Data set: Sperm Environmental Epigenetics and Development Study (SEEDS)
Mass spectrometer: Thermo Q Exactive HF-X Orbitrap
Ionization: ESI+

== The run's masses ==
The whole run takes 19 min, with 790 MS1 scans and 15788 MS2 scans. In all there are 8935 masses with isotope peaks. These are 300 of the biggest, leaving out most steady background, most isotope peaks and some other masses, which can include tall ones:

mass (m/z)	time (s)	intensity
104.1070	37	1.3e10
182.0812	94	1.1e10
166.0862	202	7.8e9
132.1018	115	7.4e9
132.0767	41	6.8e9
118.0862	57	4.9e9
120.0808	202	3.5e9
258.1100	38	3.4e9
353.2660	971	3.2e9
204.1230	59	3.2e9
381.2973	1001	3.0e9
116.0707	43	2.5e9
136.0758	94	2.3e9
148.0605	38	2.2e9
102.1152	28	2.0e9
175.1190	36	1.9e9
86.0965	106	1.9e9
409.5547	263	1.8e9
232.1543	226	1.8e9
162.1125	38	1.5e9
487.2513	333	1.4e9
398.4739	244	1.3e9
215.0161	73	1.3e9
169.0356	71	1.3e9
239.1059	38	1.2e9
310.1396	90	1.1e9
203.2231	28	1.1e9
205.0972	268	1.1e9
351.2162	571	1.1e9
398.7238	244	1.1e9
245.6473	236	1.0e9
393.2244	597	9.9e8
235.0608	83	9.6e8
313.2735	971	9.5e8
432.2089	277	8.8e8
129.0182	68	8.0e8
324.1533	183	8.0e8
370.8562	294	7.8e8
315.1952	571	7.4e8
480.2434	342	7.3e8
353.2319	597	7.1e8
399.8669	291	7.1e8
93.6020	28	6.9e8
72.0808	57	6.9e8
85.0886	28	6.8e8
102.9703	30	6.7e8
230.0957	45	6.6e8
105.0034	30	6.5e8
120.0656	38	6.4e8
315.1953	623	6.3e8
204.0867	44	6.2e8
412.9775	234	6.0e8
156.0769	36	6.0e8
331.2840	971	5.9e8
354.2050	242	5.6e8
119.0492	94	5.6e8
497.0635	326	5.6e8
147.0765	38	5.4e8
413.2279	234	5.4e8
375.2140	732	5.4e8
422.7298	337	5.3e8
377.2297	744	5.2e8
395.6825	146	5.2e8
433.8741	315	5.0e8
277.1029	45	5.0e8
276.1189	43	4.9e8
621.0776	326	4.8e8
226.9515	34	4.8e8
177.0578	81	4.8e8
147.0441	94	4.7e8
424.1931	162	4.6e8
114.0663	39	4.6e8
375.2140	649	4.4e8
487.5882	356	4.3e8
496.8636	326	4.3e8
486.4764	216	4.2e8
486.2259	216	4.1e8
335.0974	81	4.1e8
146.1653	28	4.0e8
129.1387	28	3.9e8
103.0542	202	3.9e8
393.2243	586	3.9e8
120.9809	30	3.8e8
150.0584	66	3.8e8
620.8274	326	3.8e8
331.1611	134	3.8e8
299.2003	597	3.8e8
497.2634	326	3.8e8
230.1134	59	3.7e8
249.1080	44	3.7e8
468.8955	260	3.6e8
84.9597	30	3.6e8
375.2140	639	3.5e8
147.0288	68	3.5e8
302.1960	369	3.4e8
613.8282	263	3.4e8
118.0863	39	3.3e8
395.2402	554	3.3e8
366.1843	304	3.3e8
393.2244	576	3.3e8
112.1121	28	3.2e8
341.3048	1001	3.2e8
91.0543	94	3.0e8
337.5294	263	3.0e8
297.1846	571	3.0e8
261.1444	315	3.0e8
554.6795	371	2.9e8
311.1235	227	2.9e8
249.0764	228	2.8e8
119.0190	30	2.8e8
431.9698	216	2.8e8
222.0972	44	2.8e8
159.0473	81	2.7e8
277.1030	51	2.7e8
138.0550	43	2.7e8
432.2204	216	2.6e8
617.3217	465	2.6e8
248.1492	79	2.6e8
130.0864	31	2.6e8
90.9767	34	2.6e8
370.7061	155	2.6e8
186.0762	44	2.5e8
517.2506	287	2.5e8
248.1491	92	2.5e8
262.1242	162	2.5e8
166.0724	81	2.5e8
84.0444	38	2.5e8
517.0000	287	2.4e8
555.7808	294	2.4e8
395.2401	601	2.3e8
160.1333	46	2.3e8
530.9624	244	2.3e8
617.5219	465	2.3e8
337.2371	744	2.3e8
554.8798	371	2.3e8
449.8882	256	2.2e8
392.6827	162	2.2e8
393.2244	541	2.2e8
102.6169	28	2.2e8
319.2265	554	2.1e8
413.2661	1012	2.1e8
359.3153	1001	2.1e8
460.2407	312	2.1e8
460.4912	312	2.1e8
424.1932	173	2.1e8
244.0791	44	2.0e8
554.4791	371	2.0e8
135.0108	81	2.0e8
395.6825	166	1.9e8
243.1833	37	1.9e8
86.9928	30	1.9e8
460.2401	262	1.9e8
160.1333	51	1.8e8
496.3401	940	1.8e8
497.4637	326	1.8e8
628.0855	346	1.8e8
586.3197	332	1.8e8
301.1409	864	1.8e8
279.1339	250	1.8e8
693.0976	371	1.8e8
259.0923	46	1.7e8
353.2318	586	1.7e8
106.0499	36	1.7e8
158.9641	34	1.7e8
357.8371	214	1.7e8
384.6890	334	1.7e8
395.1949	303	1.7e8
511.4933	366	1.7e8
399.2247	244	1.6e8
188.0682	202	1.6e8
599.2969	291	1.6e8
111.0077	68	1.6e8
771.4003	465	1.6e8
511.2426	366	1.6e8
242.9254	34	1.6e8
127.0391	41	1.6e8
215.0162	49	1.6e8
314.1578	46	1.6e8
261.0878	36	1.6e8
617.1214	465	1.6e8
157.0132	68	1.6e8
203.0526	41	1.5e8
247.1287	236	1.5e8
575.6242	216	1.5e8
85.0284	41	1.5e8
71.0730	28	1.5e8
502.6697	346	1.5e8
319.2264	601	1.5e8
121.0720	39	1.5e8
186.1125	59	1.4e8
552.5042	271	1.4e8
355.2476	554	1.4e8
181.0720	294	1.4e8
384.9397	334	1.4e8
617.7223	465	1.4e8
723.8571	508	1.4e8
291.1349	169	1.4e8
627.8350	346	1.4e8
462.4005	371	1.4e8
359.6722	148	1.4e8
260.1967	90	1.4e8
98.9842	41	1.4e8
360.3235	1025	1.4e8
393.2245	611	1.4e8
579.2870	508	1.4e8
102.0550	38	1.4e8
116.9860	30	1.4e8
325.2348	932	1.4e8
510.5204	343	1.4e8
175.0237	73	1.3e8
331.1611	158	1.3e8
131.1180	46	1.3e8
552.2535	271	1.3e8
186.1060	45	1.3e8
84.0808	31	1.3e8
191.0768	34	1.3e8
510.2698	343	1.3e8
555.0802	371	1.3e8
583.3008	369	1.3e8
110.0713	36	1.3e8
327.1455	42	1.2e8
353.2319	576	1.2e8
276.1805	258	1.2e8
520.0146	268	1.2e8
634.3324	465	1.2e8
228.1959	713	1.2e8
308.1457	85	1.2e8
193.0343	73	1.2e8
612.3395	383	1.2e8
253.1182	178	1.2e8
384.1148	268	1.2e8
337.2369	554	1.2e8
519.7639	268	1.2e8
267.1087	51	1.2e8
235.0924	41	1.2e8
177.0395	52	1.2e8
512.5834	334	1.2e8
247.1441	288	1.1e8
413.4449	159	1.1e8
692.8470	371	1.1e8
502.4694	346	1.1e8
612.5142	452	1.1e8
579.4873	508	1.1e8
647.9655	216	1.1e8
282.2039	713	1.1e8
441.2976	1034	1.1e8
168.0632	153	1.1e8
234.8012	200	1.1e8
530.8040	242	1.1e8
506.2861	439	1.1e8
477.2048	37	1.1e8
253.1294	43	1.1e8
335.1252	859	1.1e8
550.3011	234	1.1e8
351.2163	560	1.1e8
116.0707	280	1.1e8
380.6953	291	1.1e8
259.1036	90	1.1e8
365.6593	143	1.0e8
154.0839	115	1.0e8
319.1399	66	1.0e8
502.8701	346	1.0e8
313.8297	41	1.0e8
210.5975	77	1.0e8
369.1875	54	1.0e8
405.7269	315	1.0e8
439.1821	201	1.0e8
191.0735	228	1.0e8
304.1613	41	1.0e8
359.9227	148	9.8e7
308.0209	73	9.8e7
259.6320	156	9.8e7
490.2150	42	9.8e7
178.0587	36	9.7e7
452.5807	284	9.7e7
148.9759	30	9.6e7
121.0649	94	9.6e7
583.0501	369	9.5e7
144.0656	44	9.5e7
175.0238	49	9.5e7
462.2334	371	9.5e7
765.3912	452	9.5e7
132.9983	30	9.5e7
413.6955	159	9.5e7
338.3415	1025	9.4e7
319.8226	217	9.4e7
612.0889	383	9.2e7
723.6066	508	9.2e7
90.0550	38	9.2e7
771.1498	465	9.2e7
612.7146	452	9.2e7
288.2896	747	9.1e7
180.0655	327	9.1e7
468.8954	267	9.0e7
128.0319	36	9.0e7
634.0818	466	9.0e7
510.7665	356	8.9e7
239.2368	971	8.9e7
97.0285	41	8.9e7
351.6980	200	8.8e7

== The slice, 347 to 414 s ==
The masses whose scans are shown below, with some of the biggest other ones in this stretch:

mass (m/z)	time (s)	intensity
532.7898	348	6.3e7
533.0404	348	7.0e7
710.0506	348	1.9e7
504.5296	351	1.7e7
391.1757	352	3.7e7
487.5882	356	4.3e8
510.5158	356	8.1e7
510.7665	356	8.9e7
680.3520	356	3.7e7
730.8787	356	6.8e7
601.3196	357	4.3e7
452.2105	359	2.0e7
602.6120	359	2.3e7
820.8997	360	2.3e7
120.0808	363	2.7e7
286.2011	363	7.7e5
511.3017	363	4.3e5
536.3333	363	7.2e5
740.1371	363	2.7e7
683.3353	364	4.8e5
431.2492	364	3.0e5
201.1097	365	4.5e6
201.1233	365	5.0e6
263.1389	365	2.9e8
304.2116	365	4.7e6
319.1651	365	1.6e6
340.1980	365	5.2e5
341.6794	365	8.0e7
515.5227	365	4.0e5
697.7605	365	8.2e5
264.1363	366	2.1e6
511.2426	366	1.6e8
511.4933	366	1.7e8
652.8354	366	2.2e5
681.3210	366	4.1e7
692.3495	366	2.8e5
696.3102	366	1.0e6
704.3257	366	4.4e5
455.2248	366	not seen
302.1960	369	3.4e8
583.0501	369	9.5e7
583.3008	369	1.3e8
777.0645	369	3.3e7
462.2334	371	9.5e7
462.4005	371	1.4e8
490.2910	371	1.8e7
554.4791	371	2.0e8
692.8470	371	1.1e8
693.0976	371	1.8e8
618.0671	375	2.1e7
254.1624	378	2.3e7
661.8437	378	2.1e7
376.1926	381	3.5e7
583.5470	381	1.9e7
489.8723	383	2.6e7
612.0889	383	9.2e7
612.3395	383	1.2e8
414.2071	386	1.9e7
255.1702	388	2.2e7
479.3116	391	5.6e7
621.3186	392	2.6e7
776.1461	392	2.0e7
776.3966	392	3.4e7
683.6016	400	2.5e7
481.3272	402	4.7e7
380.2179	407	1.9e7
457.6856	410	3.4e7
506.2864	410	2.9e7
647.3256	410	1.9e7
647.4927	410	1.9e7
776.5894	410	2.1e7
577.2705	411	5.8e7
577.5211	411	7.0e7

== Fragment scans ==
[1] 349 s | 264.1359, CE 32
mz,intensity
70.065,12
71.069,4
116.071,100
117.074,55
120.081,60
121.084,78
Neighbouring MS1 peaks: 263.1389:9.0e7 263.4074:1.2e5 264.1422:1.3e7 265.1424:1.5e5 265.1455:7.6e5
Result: Fragments with one fitting formula: 120.081 C8H10N+, 116.071 C5H10NO2+, 70.065 C4H8N+. Formula: undetermined. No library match. The spectrum may be mixed.

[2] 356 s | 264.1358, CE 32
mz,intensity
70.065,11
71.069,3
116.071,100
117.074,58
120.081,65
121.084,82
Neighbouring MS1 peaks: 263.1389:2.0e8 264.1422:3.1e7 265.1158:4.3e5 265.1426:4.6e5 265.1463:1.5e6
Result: Fragments with one fitting formula: 120.081 C8H10N+, 116.071 C5H10NO2+, 70.065 C4H8N+. Formula: undetermined. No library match. The spectrum may be mixed.

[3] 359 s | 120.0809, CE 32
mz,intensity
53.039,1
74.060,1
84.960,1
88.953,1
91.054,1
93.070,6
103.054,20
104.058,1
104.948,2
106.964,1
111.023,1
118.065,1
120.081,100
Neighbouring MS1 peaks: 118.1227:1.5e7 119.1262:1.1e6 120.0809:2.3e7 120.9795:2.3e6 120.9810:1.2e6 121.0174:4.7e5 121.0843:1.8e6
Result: Composition C8H10N+; not identified further. Class: Organonitrogen compounds.

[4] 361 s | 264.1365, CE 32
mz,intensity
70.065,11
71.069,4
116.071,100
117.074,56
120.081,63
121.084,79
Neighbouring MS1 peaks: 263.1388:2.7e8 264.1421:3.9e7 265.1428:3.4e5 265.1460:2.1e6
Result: Fragments with one fitting formula: 120.081 C8H10N+, 116.071 C5H10NO2+, 70.065 C4H8N+. Formula: undetermined. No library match. The spectrum may be mixed.

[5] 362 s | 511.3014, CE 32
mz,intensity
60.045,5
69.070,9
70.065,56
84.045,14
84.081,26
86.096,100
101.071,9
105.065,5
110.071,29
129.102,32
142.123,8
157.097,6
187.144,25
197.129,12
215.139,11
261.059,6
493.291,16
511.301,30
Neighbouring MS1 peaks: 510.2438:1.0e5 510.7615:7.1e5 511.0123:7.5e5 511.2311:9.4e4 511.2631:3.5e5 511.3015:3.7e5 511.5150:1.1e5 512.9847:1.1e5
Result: Fragments with one fitting formula: 129.102 C6H13N2O+, 110.071 C5H8N3+, 86.096 C5H12N+, 84.081 C5H10N+, 70.065 C4H8N+. Formula: undetermined. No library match. The spectrum may be mixed.

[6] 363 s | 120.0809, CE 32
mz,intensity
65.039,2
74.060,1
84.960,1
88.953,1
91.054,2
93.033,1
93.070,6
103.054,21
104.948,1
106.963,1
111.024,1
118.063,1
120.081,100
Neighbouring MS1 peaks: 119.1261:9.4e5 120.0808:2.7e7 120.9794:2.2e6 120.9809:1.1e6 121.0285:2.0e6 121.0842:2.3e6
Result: Composition C8H10N+; not identified further.

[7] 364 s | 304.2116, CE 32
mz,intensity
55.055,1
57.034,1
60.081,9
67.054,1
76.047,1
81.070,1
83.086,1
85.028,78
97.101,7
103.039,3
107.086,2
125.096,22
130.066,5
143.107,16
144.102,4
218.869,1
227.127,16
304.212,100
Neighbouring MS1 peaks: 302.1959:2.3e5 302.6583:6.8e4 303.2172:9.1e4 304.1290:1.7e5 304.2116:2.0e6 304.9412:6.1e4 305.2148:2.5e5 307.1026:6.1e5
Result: Level 3: CAR 8:0;O | C15H29NO5 | [M+H]+. The places of the oxygens and of any double bond are not determined.

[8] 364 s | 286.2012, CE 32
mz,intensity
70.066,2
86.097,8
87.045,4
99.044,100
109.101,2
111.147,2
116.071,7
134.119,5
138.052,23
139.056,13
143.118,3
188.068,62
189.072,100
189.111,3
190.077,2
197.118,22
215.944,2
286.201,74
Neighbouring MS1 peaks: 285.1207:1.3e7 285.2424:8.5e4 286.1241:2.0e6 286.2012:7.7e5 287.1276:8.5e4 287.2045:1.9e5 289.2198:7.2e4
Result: Ion formula probably C15H28NO4+. A better scan would help confirm this. The spectrum may be mixed.

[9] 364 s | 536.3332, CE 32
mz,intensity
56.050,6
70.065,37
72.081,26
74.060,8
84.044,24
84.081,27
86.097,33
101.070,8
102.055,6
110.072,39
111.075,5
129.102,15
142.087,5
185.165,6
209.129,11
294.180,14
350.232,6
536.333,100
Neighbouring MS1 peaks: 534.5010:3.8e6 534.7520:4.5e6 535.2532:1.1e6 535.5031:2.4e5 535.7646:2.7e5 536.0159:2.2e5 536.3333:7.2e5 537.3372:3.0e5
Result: Fragments with one fitting formula: 110.072 C5H8N3+, 86.097 C5H12N+, 84.081 C5H10N+, 72.081 C4H10N+, 70.065 C4H8N+. Tentative formulas, best first: C28H46N3O7+, score 0.47. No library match. The spectrum may be mixed.

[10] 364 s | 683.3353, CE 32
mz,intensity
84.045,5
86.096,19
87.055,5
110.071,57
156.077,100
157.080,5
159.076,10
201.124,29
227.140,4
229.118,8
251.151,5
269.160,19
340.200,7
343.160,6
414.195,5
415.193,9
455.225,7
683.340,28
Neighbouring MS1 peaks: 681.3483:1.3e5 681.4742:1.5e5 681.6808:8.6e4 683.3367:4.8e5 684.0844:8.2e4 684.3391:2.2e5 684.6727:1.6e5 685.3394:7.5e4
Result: Ion C29H47N8O11+, likely [M+H]+ of C29H46N8O11; structure open. Class: Polypeptides.

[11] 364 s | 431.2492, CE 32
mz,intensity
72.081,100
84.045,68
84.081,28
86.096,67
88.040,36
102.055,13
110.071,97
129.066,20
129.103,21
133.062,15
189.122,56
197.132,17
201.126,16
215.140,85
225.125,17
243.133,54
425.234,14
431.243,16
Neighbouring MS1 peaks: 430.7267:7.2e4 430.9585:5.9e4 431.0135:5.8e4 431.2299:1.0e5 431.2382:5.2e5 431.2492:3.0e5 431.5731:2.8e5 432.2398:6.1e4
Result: Fragments with one fitting formula: 110.071 C5H8N3+, 88.040 C3H6NO2+, 86.096 C5H12N+, 84.045 C4H6NO+, 72.081 C4H10N+. Formula: undetermined. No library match. The spectrum may be mixed.

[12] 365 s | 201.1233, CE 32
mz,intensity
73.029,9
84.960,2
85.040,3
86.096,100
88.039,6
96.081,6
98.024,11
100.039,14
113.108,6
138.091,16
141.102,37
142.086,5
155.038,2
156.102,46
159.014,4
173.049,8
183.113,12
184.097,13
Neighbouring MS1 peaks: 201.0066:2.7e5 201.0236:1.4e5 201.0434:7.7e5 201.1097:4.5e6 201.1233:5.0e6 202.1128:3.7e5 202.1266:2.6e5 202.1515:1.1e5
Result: Losses from the precursor: CH3NO to 156.102, C2H4O2 to 141.102. Tentative formulas, best first: C9H17N2O3+, score 0.98. The first would be C9H16N2O3 as [M+H]+. Under C9H17N2O3+: peaks explained: 156.102 C8H14NO2+, 86.096 C5H12N+. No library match. The spectrum may be mixed.

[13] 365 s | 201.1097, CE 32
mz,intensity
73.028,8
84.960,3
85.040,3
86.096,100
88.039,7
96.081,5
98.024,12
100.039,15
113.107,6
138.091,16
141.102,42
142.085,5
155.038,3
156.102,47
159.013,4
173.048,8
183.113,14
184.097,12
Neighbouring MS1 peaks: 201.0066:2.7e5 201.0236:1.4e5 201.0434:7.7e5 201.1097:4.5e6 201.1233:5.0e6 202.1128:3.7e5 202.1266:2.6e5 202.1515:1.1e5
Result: Fragments with one fitting formula: 156.102 C8H14NO2+, 141.102 C7H13N2O+, 96.081 C6H10N+. Formula: undetermined. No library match. The spectrum may be mixed.

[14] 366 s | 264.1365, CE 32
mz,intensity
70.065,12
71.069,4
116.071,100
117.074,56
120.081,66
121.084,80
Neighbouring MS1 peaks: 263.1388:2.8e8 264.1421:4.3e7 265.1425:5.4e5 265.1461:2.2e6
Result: Fragments with one fitting formula: 120.081 C8H10N+, 116.071 C5H10NO2+, 70.065 C4H8N+. Formula: undetermined. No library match. The spectrum may be mixed.

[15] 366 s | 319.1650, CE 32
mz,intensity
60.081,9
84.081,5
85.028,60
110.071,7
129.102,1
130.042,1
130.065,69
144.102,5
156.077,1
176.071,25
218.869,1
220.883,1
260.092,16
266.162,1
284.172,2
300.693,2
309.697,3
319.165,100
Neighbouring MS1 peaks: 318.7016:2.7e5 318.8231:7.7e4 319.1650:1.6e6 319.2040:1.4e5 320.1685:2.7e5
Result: Losses from the precursor: C3H9N to 260.092. Assigned ions: 260.092 C14H14NO4+, 176.071 C10H10NO2+, 144.102 C7H14NO2+, 130.065 C9H8N+, 85.028 C4H5O2+, 60.081 C3H10N+. [M+H]+ of C17H22N2O4; best candidate, uncertain: C[N+](C)(C)CC(CC(=O)[O-])OC(=O)Cc1c[nH]c2ccccc12.
Ranked candidates for C17H22N2O4 [M+H]+: C[N+](C)(C)CC(CC(=O)[O-])OC(=O)Cc1c[nH]c2ccccc12 0.64 | other 0.36

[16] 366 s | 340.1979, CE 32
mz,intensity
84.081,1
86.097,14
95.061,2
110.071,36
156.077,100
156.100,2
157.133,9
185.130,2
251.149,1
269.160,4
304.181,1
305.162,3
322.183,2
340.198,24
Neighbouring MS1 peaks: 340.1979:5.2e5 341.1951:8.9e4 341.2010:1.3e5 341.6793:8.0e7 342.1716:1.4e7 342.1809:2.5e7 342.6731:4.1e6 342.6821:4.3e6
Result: Ion C15H26N5O4+, likely [M+H]+ of C15H25N5O4; structure open. Class: Polypeptides.
Ranked candidates for C15H25N5O4 [M+H]+: CCC(C)C(NC(=O)C(C)N)C(=O)NC(Cc1cnc[nH]1)C(=O)O 0.46 | CC(C)CC(NC(=O)C(C)N)C(=O)NC(Cc1cnc[nH]1)C(=O)O 0.05 | other 0.49

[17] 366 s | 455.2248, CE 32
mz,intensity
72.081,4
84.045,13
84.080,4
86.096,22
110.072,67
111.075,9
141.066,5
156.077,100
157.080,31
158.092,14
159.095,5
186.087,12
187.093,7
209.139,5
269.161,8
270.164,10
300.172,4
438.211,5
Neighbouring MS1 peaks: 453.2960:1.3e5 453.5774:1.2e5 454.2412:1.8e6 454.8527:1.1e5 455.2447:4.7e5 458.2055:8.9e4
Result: Ion C19H31N6O7+, likely [M+H]+ of C19H30N6O7; structure open. Class: Polypeptides.
Ranked candidates for C19H30N6O7 [M+H]+: CCC(C)C(NC(=O)CNC(=O)C(N)CCC(=O)O)C(=O)NC(Cc1cnc[nH]1)C(=O)O (in silico) 0.12 | CC(C)CC(NC(=O)CNC(=O)C(N)CCC(=O)O)C(=O)NC(Cc1cnc[nH]1)C(=O)O (in silico) 0.04 | other 0.84

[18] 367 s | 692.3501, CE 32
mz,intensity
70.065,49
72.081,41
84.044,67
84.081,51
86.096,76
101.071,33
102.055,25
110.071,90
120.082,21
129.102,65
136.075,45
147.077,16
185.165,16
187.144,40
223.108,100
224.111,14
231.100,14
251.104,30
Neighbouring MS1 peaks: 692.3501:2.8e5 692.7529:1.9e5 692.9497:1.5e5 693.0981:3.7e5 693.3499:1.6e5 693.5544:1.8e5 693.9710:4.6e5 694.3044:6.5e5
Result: Fragments with one fitting formula: 129.102 C6H13N2O+, 110.071 C5H8N3+, 86.096 C5H12N+, 84.081 C5H10N+, 84.044 C4H6NO+. Formula: undetermined. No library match. The spectrum may be mixed.

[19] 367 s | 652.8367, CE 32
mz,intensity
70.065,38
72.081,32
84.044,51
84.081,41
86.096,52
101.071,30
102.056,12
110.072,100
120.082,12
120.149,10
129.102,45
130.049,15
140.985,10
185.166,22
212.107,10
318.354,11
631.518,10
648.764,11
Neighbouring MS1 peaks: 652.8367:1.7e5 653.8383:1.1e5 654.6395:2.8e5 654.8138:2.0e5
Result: Fragments with one fitting formula: 110.072 C5H8N3+, 86.096 C5H12N+, 84.081 C5H10N+, 84.044 C4H6NO+, 70.065 C4H8N+. Formula: undetermined. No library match.

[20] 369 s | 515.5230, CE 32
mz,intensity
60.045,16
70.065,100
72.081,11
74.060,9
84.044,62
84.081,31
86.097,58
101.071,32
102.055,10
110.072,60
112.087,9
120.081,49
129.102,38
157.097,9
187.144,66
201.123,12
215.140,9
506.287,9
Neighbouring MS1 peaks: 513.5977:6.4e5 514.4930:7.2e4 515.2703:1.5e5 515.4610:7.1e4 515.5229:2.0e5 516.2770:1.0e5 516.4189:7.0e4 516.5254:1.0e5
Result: Fragments with one fitting formula: 120.081 C8H10N+, 110.072 C5H8N3+, 86.097 C5H12N+, 84.044 C4H6NO+, 70.065 C4H8N+. Formula: undetermined. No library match. The spectrum may be mixed.

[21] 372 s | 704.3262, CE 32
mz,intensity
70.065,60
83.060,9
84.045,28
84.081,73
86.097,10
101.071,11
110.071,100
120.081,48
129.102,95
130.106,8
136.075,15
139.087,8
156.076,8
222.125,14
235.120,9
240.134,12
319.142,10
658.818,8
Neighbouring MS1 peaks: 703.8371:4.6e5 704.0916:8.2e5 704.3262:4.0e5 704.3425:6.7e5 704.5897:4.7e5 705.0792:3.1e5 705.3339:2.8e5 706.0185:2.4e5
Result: Fragments with one fitting formula: 129.102 C6H13N2O+, 120.081 C8H10N+, 110.071 C5H8N3+, 84.081 C5H10N+, 70.065 C4H8N+. Formula: undetermined. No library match. The spectrum may be mixed.

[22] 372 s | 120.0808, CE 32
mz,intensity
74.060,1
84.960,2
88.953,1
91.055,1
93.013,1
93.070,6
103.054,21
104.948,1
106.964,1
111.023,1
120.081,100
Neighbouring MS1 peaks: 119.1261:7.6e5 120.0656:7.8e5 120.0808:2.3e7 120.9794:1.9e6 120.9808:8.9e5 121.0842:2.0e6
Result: Assigned ions: 103.054 C8H7+, 93.070 C7H9+, 91.055 C7H7+. Composition C8H10N+; not identified further. Class: Organonitrogen compounds.

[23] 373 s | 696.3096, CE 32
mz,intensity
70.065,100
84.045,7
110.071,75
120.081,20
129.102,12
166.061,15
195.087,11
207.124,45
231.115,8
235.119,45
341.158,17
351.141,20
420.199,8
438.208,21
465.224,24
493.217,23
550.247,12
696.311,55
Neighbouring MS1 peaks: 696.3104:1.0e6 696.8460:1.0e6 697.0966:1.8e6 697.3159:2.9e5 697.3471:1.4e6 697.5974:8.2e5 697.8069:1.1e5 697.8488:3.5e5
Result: Ion C32H42N9O9+, likely [M+H]+ of C32H41N9O9; structure open. Class: Polypeptides.
Ranked candidates for C32H41N9O9 [M+H]+: NC(=O)CCC(NC(=O)CNC(=O)C(Cc1cnc[nH]1)NC(=O)C1CCCN1C(=O)C(Cc1ccccc1)NC(=O)C1CCC(=O)N1)C(=O)O (in silico) 0.21 | other 0.79

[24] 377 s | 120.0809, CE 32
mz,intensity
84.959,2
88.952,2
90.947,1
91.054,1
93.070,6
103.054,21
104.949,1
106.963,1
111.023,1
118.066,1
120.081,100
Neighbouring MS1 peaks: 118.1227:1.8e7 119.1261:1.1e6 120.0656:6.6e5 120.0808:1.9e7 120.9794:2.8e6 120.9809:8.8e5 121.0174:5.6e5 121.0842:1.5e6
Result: Composition C8H10N+; not identified further.

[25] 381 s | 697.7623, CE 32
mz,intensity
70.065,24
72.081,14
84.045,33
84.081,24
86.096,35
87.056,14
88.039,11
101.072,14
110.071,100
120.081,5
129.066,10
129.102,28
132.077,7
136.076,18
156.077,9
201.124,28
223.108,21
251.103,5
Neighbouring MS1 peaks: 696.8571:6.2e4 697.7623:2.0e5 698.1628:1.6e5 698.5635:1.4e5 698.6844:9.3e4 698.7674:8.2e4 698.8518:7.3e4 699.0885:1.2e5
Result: Fragments with one fitting formula: 129.102 C6H13N2O+, 110.071 C5H8N3+, 86.096 C5H12N+, 84.081 C5H10N+, 84.045 C4H6NO+. Formula: undetermined. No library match. The spectrum may be mixed.

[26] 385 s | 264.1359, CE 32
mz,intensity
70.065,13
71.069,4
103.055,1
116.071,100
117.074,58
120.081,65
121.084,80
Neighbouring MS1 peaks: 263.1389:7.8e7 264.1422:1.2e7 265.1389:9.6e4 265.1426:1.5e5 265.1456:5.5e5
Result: Fragments with one fitting formula: 120.081 C8H10N+, 116.071 C5H10NO2+, 70.065 C4H8N+. Formula: undetermined. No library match. The spectrum may be mixed.

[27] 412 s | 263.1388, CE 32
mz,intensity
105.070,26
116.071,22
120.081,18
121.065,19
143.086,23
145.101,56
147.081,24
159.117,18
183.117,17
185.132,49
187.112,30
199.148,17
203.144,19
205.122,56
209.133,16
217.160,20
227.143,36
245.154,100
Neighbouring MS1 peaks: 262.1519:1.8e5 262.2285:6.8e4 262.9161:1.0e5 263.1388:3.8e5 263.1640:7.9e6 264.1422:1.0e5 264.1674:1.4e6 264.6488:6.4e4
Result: Composition C14H19N2O3+; not identified further. This ion alone may not settle the call. The spectrum may be mixed.

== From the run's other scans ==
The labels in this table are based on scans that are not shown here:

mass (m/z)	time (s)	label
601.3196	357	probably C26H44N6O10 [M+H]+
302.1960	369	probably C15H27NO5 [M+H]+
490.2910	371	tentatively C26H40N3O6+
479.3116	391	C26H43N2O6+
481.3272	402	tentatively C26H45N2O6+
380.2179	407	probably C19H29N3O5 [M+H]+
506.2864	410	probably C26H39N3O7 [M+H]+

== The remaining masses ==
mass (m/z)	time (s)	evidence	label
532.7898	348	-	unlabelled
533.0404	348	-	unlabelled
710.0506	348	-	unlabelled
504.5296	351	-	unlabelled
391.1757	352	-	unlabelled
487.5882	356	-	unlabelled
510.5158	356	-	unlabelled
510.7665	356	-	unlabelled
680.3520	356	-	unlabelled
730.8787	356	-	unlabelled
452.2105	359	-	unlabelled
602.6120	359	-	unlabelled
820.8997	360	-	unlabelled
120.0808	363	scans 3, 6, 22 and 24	C8H10N+
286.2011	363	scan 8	tentatively C15H28NO4+ (the spectrum may be mixed)
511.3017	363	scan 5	unlabelled
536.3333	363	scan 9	unlabelled
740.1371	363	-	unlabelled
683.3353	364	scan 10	probably C29H46N8O11 [M+H]+
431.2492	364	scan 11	unlabelled
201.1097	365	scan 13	unlabelled
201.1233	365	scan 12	unlabelled
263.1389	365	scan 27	probably C14H19N2O3+ (the spectrum may be mixed)
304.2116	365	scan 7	CAR 8:0;O, C15H29NO5 [M+H]+
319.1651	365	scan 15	tentatively C[N+](C)(C)CC(CC(=O)[O-])OC(=O)Cc1c[nH]c2ccccc12, C17H22N2O4 [M+H]+
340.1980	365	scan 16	probably C15H25N5O4 [M+H]+
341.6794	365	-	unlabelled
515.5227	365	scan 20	unlabelled
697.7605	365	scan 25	unlabelled
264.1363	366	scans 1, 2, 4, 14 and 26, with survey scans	probably an isotope peak of 263.1389
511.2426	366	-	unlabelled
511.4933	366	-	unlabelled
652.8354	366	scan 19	unlabelled
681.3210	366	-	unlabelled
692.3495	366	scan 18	unlabelled
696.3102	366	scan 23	probably C32H41N9O9 [M+H]+
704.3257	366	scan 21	unlabelled
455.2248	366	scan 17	probably C19H30N6O7 [M+H]+ (not in the survey scan, so doubtful)
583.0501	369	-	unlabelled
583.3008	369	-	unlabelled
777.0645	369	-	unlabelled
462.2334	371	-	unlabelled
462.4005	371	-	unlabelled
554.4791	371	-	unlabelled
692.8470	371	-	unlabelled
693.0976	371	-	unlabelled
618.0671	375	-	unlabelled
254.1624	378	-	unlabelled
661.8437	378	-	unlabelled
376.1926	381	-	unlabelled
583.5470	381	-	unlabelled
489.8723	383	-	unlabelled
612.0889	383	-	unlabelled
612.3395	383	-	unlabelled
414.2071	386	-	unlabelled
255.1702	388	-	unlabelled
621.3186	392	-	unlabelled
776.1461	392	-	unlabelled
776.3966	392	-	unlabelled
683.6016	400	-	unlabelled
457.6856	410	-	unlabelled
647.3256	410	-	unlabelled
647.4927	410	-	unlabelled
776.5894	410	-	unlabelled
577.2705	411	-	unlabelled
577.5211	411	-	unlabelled